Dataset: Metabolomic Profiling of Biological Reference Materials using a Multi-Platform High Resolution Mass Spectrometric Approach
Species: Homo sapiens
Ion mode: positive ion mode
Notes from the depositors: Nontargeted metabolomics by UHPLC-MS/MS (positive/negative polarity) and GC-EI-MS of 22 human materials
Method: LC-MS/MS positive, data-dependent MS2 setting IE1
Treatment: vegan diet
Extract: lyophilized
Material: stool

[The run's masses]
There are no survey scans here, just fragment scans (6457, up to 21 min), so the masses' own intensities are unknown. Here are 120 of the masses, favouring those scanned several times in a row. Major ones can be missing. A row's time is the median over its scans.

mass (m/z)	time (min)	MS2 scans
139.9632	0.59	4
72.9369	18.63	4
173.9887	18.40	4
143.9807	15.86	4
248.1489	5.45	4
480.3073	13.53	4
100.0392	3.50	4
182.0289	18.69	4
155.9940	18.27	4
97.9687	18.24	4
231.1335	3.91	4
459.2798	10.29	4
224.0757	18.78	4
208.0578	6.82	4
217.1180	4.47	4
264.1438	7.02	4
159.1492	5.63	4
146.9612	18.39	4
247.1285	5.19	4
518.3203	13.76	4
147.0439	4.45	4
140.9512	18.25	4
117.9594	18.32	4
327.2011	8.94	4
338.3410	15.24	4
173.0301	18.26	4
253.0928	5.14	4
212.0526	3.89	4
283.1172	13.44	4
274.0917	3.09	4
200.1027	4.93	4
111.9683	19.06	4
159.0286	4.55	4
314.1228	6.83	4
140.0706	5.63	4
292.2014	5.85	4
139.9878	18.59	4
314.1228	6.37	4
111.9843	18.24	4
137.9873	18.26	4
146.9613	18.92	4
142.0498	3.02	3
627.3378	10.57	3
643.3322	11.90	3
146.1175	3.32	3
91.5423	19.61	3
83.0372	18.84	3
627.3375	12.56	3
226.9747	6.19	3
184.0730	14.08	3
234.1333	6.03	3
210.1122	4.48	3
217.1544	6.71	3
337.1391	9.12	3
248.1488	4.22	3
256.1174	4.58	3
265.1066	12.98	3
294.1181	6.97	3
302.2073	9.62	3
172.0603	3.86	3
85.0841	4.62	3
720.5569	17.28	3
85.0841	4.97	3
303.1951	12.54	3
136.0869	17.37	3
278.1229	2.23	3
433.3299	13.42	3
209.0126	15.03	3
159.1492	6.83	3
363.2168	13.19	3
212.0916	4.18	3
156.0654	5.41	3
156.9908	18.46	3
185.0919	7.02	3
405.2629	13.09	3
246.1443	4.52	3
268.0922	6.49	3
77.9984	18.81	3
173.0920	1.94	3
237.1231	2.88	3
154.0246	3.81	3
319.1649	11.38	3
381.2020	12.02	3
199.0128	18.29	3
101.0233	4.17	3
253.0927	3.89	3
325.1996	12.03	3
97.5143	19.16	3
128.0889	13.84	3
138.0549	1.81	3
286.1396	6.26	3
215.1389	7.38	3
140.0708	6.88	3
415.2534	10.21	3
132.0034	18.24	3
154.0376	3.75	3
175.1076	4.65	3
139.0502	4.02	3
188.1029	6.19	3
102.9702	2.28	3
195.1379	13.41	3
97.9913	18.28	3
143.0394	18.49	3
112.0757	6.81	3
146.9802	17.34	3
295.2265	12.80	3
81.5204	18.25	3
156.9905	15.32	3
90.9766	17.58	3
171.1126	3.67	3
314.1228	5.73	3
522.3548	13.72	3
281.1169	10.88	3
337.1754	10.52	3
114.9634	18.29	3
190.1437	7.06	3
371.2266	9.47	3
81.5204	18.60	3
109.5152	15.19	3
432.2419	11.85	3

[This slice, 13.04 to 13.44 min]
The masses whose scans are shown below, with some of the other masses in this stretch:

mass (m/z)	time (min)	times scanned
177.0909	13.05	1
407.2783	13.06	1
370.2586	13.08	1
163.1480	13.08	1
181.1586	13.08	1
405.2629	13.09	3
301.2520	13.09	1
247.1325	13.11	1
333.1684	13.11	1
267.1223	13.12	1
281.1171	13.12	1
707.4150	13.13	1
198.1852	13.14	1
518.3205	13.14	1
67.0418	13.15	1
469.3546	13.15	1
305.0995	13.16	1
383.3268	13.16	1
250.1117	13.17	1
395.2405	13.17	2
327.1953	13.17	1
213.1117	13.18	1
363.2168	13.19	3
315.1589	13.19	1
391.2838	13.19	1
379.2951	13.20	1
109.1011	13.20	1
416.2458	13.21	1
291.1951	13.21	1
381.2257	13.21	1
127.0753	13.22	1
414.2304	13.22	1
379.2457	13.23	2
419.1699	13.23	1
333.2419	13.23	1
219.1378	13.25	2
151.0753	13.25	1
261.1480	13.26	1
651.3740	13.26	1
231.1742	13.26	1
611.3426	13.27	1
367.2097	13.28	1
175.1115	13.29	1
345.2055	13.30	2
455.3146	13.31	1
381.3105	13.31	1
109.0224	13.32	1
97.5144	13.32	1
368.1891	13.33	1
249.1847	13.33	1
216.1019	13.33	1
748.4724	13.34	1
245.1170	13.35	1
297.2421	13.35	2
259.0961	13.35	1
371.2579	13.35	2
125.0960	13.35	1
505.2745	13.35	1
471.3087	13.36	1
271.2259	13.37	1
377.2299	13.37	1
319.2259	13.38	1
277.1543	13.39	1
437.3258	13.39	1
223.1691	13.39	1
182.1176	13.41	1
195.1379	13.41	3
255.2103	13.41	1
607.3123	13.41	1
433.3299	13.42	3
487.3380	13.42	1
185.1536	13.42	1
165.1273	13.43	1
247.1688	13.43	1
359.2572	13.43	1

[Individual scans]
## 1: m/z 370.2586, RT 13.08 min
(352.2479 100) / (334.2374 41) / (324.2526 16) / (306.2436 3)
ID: Likely formula C20H35NO5 ([M+H]+, ion C20H36NO5+). Estimated probability 0.83.

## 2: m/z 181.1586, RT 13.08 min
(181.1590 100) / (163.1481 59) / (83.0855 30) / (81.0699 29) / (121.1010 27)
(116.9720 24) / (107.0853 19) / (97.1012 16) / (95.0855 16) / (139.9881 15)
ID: Ion formula C12H21O+; adduct and structure open. Estimated probability 1.00.

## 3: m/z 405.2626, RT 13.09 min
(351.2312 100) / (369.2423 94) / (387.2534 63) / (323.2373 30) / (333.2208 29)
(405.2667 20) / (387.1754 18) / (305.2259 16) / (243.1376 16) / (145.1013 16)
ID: Assigned product ions: 387.2534 C24H35O4+, 369.2423 C24H33O3+, 351.2312 C24H31O2+. Ion formula C24H37O5+; adduct and structure open. Estimated probability 1.00. Likely class: Steroids and steroid derivatives.

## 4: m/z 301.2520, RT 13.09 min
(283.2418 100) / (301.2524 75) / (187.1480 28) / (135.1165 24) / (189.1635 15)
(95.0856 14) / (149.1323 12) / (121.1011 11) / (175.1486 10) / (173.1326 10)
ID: Ion formula C21H33O+; adduct and structure open. Estimated probability 1.00. Likely class: Steroids and steroid derivatives.

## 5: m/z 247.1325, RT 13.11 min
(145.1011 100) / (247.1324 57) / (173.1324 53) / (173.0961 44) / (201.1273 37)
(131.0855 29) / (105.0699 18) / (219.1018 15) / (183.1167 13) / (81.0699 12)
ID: Ion formula C15H19O3+; adduct and structure open. Estimated probability 1.00.

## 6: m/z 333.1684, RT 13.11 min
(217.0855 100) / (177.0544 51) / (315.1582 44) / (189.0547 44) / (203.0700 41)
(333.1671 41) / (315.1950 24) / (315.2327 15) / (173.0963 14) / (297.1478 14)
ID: Mass differences fit H2O to 315.1582, 2 H2O to 297.1478. Ion formula probably C19H25O5+. Estimated probability 0.63.

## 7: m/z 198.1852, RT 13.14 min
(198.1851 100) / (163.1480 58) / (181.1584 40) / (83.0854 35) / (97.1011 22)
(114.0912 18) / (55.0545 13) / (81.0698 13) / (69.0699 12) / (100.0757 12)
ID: Ion formula C12H24NO+; adduct and structure open. Estimated probability 1.00.

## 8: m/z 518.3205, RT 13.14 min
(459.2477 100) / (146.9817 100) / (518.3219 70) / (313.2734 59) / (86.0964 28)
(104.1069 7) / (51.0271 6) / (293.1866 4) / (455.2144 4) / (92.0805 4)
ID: Mass differences fit C3H9N to 459.2477. Likely formula C24H50NO7P ([M+Na]+, ion C24H50NNaO7P+). Estimated probability 0.98. Likely class: Glycerophospholipids.

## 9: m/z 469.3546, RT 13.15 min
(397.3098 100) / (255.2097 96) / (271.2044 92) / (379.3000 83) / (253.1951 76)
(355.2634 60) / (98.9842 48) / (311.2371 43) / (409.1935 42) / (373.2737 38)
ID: Formula: undetermined. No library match.

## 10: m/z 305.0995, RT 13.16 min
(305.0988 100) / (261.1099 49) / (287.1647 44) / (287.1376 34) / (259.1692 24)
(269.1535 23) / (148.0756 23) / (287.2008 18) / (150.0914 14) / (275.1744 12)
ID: Mass differences fit CO2 to 261.1099. Ion formula probably C14H18NaO6+.

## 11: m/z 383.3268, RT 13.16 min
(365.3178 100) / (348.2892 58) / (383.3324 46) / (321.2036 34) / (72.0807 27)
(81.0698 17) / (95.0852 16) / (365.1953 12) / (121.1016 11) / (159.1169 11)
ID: Mass differences fit H2O + NH3 to 348.2892. Fragments: 348.2892 C22H38NO2+, 95.0852 C7H11+, 81.0698 C6H9+, 72.0807 C4H10N+. Likely formula C22H42N2O3 ([M+H]+, ion C22H43N2O3+).

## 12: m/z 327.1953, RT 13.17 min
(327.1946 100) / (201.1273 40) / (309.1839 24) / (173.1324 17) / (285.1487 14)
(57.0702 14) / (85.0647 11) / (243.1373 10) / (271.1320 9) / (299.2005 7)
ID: Fragment formulas: 309.1839 C21H25O2+, 201.1273 C14H17O+, 173.1324 C13H17+. Ion formula C21H27O3+; adduct and structure open. Estimated probability 0.99.

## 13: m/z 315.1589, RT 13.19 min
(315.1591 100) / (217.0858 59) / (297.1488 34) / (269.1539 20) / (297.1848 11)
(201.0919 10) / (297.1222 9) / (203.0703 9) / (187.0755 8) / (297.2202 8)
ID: Ion formula C19H23O4+; adduct and structure open. Estimated probability 1.00.

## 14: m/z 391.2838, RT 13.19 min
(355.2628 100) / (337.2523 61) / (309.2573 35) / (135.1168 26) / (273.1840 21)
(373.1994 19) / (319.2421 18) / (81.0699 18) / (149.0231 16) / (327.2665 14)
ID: Ion formula C24H39O4+; adduct and structure open. Estimated probability 1.00.

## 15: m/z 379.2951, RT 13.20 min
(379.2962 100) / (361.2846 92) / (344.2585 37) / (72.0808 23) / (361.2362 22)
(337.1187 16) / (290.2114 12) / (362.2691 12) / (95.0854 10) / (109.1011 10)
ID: Assigned product ions: 361.2846 C22H37N2O2+, 344.2585 C22H34NO2+. Ion formula C22H39N2O3+; adduct and structure open. Estimated probability 0.99.

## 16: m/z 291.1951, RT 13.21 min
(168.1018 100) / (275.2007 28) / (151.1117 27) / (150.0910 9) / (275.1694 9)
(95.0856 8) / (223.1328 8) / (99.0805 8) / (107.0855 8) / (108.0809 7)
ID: Fragments: 223.1328 C13H19O3+, 151.1117 C10H15O+, 95.0856 C7H11+. Ion formula probably C18H27O3+. Some main peaks are unassigned, so the spectrum may be mixed.

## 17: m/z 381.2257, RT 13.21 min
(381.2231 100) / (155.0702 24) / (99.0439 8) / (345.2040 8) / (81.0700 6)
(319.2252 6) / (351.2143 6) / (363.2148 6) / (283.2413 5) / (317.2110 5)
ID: Mass differences fit H2O to 363.2148, CH2O to 351.2143, 2 H2O to 345.2040, CH2O2 + H2O to 317.2110. Small ions: 155.0702 C8H11O3+, 99.0439 C5H7O2+, 81.0700 C6H9+. Candidate ion formulas, none certain: C16H34ClN4O4+ 0.09. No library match.

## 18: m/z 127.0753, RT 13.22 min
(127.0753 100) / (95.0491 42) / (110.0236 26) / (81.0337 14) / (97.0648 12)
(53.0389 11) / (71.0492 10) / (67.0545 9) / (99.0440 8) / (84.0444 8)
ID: Fragment formulas: 97.0648 C6H9O+, 95.0491 C6H7O+, 81.0337 C5H5O+, 53.0389 C4H5+. Ion formula C7H11O2+; adduct and structure open. Estimated probability 1.00.

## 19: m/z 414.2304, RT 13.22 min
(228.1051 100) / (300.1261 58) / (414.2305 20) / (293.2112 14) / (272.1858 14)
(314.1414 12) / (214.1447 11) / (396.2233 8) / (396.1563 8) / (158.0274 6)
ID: Level 4: C21H35NO5S | [M+H]+.

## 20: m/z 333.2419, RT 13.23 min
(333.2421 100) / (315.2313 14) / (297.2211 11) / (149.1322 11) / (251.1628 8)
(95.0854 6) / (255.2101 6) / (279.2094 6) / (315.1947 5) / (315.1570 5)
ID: Ion formula C21H33O3+; adduct and structure open. Estimated probability 1.00.

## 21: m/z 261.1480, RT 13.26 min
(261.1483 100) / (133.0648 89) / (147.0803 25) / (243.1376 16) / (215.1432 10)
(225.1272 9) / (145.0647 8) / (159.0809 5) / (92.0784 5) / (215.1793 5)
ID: Fragment formulas: 243.1376 C16H19O2+, 225.1272 C16H17O+, 215.1432 C15H19O+, 147.0803 C10H11O+, 145.0647 C10H9O+, 133.0648 C9H9O+. Ion formula C16H21O3+; adduct and structure open. Estimated probability 0.99.

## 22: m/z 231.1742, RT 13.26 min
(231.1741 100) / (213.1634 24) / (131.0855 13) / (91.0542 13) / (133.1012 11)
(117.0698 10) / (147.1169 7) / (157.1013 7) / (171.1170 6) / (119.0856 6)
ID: Peaks explained: 213.1634 C16H21+, 131.0855 C10H11+, 91.0542 C7H7+. Ion formula C16H23O+; adduct and structure open. Estimated probability 1.00.

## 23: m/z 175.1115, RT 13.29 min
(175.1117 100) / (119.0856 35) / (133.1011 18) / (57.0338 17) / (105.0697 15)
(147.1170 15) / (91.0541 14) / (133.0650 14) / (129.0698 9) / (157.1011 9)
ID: Ion formula C12H15O+; adduct and structure open. Estimated probability 1.00.

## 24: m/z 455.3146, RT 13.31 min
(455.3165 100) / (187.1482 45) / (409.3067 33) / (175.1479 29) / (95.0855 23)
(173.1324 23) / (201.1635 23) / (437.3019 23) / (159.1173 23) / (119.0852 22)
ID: Ion formula C29H43O4+; adduct and structure open. Estimated probability 1.00.

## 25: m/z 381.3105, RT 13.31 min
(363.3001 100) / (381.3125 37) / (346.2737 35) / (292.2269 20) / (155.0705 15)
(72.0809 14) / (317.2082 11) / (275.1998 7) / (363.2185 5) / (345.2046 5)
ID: Likely formula C22H40N2O3 ([M+H]+, ion C22H41N2O3+). Estimated probability 0.73.

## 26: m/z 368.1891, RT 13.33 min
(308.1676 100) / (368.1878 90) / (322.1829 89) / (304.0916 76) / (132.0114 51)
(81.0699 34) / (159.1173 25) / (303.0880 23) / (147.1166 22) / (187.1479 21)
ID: Mass differences fit CH2O2 to 322.1829, C2H4O2 to 308.1676. Likely formula C19H29NO4S ([M+H]+, ion C19H30NO4S+). Estimated probability 0.79.

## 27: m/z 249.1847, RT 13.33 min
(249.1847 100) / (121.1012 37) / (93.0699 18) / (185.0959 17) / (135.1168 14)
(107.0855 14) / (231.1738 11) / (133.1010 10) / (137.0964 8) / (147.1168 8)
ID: Ion formula C16H25O2+; adduct and structure open. Estimated probability 1.00.

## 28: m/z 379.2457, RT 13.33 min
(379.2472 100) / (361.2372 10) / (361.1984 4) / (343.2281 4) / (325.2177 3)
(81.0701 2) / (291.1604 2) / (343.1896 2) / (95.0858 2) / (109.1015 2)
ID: Small ions: 109.1015 C8H13+, 95.0858 C7H11+, 81.0701 C6H9+. Formula: undetermined. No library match.

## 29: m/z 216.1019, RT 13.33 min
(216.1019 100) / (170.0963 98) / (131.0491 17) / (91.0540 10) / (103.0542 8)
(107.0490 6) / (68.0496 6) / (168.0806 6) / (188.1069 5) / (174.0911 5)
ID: Neutral losses: CH2O2 (formic acid (or H2O + CO)) to 170.0963. Diagnostic: 91.0540 benzyl/tropylium. [M+H]+ of 3-phenyl-2-pyrrolylpropanoic acid (C13H13NO2); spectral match. O=C(O)C(Cc1ccccc1)n1cccc1

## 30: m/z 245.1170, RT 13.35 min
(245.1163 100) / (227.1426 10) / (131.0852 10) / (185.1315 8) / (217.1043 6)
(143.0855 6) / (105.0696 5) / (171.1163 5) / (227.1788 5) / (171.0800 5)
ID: Mass differences fit C2H2O3 to 171.1163. Ion formula C15H17O3+; adduct and structure open. Estimated probability 0.98.

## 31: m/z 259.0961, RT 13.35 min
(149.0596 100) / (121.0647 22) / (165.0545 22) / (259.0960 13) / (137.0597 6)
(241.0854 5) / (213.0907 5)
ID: Peaks explained: 165.0545 C9H9O3+, 149.0596 C9H9O2+, 121.0647 C8H9O+. C15H14O4, seen as [M+H]+; assigned to O-Desmethylangolensin, CC(C(=O)c1ccc(O)cc1O)c1ccc(O)cc1. Estimated probability 0.97.
Structure candidates for C15H14O4 [M+H]+, most likely first:
97% O-Desmethylangolensin, CC(C(=O)c1ccc(O)cc1O)c1ccc(O)cc1
3% other

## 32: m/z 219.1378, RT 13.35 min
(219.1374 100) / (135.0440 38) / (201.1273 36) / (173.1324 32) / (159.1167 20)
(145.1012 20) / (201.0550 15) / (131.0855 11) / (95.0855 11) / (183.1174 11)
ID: Peaks explained: 201.1273 C14H17O+, 135.0440 C8H7O2+. Ion formula C14H19O2+; adduct and structure open. Estimated probability 1.00.

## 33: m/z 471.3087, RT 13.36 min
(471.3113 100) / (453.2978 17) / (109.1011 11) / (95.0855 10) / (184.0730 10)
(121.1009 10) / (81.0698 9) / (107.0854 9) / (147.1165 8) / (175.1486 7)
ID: Mass differences fit H2O to 453.2978. Small ions: 121.1009 C9H13+, 109.1011 C8H13+, 107.0854 C8H11+, 95.0855 C7H11+, 81.0698 C6H9+. Formula: undetermined. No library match.

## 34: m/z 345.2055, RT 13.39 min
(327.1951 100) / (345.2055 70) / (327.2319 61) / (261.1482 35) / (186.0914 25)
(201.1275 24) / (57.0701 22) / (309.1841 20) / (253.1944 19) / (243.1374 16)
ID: Mass differences fit H2O to 327.1951, 2 H2O to 309.1841. Small ions: 57.0701 C4H9+. Formula: undetermined. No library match.

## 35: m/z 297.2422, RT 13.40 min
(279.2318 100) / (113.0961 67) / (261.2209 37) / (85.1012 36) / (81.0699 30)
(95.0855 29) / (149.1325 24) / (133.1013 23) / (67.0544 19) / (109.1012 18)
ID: Likely formula C18H32O3 ([M+H]+, ion C18H33O3+). Estimated probability 0.70.

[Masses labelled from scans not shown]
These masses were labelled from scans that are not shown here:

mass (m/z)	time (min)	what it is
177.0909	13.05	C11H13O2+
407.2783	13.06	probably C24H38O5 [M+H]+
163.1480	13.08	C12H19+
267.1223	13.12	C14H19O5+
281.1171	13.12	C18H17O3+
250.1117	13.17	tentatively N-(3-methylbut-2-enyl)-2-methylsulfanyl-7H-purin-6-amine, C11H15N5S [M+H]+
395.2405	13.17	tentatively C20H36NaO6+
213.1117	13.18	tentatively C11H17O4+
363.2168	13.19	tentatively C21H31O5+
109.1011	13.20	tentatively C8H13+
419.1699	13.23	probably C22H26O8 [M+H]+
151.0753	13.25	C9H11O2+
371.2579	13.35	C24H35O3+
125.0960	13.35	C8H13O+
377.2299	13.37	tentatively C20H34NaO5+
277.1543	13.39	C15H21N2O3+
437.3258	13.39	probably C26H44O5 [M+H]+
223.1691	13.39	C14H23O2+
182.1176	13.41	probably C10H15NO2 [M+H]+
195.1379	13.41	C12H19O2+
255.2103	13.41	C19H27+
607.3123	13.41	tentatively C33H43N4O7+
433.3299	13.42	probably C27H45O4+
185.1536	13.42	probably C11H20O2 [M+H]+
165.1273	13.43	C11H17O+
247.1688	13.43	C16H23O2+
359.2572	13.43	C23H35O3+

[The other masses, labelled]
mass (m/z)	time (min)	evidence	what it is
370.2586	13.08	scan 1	probably C20H35NO5 [M+H]+
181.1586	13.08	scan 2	C12H21O+
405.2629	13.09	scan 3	C24H37O5+
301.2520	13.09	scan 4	C21H33O+
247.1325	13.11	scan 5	C15H19O3+
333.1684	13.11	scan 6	tentatively C19H25O5+
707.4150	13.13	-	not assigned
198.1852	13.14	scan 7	C12H24NO+
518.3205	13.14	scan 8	probably C24H50NO7P [M+Na]+
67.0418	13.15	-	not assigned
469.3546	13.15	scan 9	not assigned
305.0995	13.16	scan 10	tentatively C14H18NaO6+
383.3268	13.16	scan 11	probably C22H42N2O3 [M+H]+
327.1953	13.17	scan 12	C21H27O3+
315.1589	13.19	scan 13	C19H23O4+
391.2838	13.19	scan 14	C24H39O4+
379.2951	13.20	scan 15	C22H39N2O3+
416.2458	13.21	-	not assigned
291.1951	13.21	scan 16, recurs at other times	tentatively C18H27O3+ (the spectrum may be mixed) (perhaps background, or a peak's tail)
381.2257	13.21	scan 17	not assigned
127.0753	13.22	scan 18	C7H11O2+
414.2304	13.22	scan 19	probably C21H35NO5S [M+H]+
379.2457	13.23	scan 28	not assigned
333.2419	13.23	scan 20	C21H33O3+
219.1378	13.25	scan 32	C14H19O2+
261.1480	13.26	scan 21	C16H21O3+
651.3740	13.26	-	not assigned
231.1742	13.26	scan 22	C16H23O+
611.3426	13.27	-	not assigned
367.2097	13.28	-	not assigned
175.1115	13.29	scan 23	C12H15O+
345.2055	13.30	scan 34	not assigned
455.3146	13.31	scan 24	C29H43O4+
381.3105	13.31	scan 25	probably C22H40N2O3 [M+H]+
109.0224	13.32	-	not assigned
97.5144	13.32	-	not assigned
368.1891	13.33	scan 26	probably C19H29NO4S [M+H]+
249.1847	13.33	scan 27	C16H25O2+
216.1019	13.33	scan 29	putatively 3-phenyl-2-pyrrolylpropanoic acid, C13H13NO2 [M+H]+
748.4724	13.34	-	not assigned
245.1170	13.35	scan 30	C15H17O3+
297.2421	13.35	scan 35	probably C18H32O3 [M+H]+
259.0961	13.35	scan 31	O-Desmethylangolensin, C15H14O4 [M+H]+
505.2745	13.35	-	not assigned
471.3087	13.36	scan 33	not assigned
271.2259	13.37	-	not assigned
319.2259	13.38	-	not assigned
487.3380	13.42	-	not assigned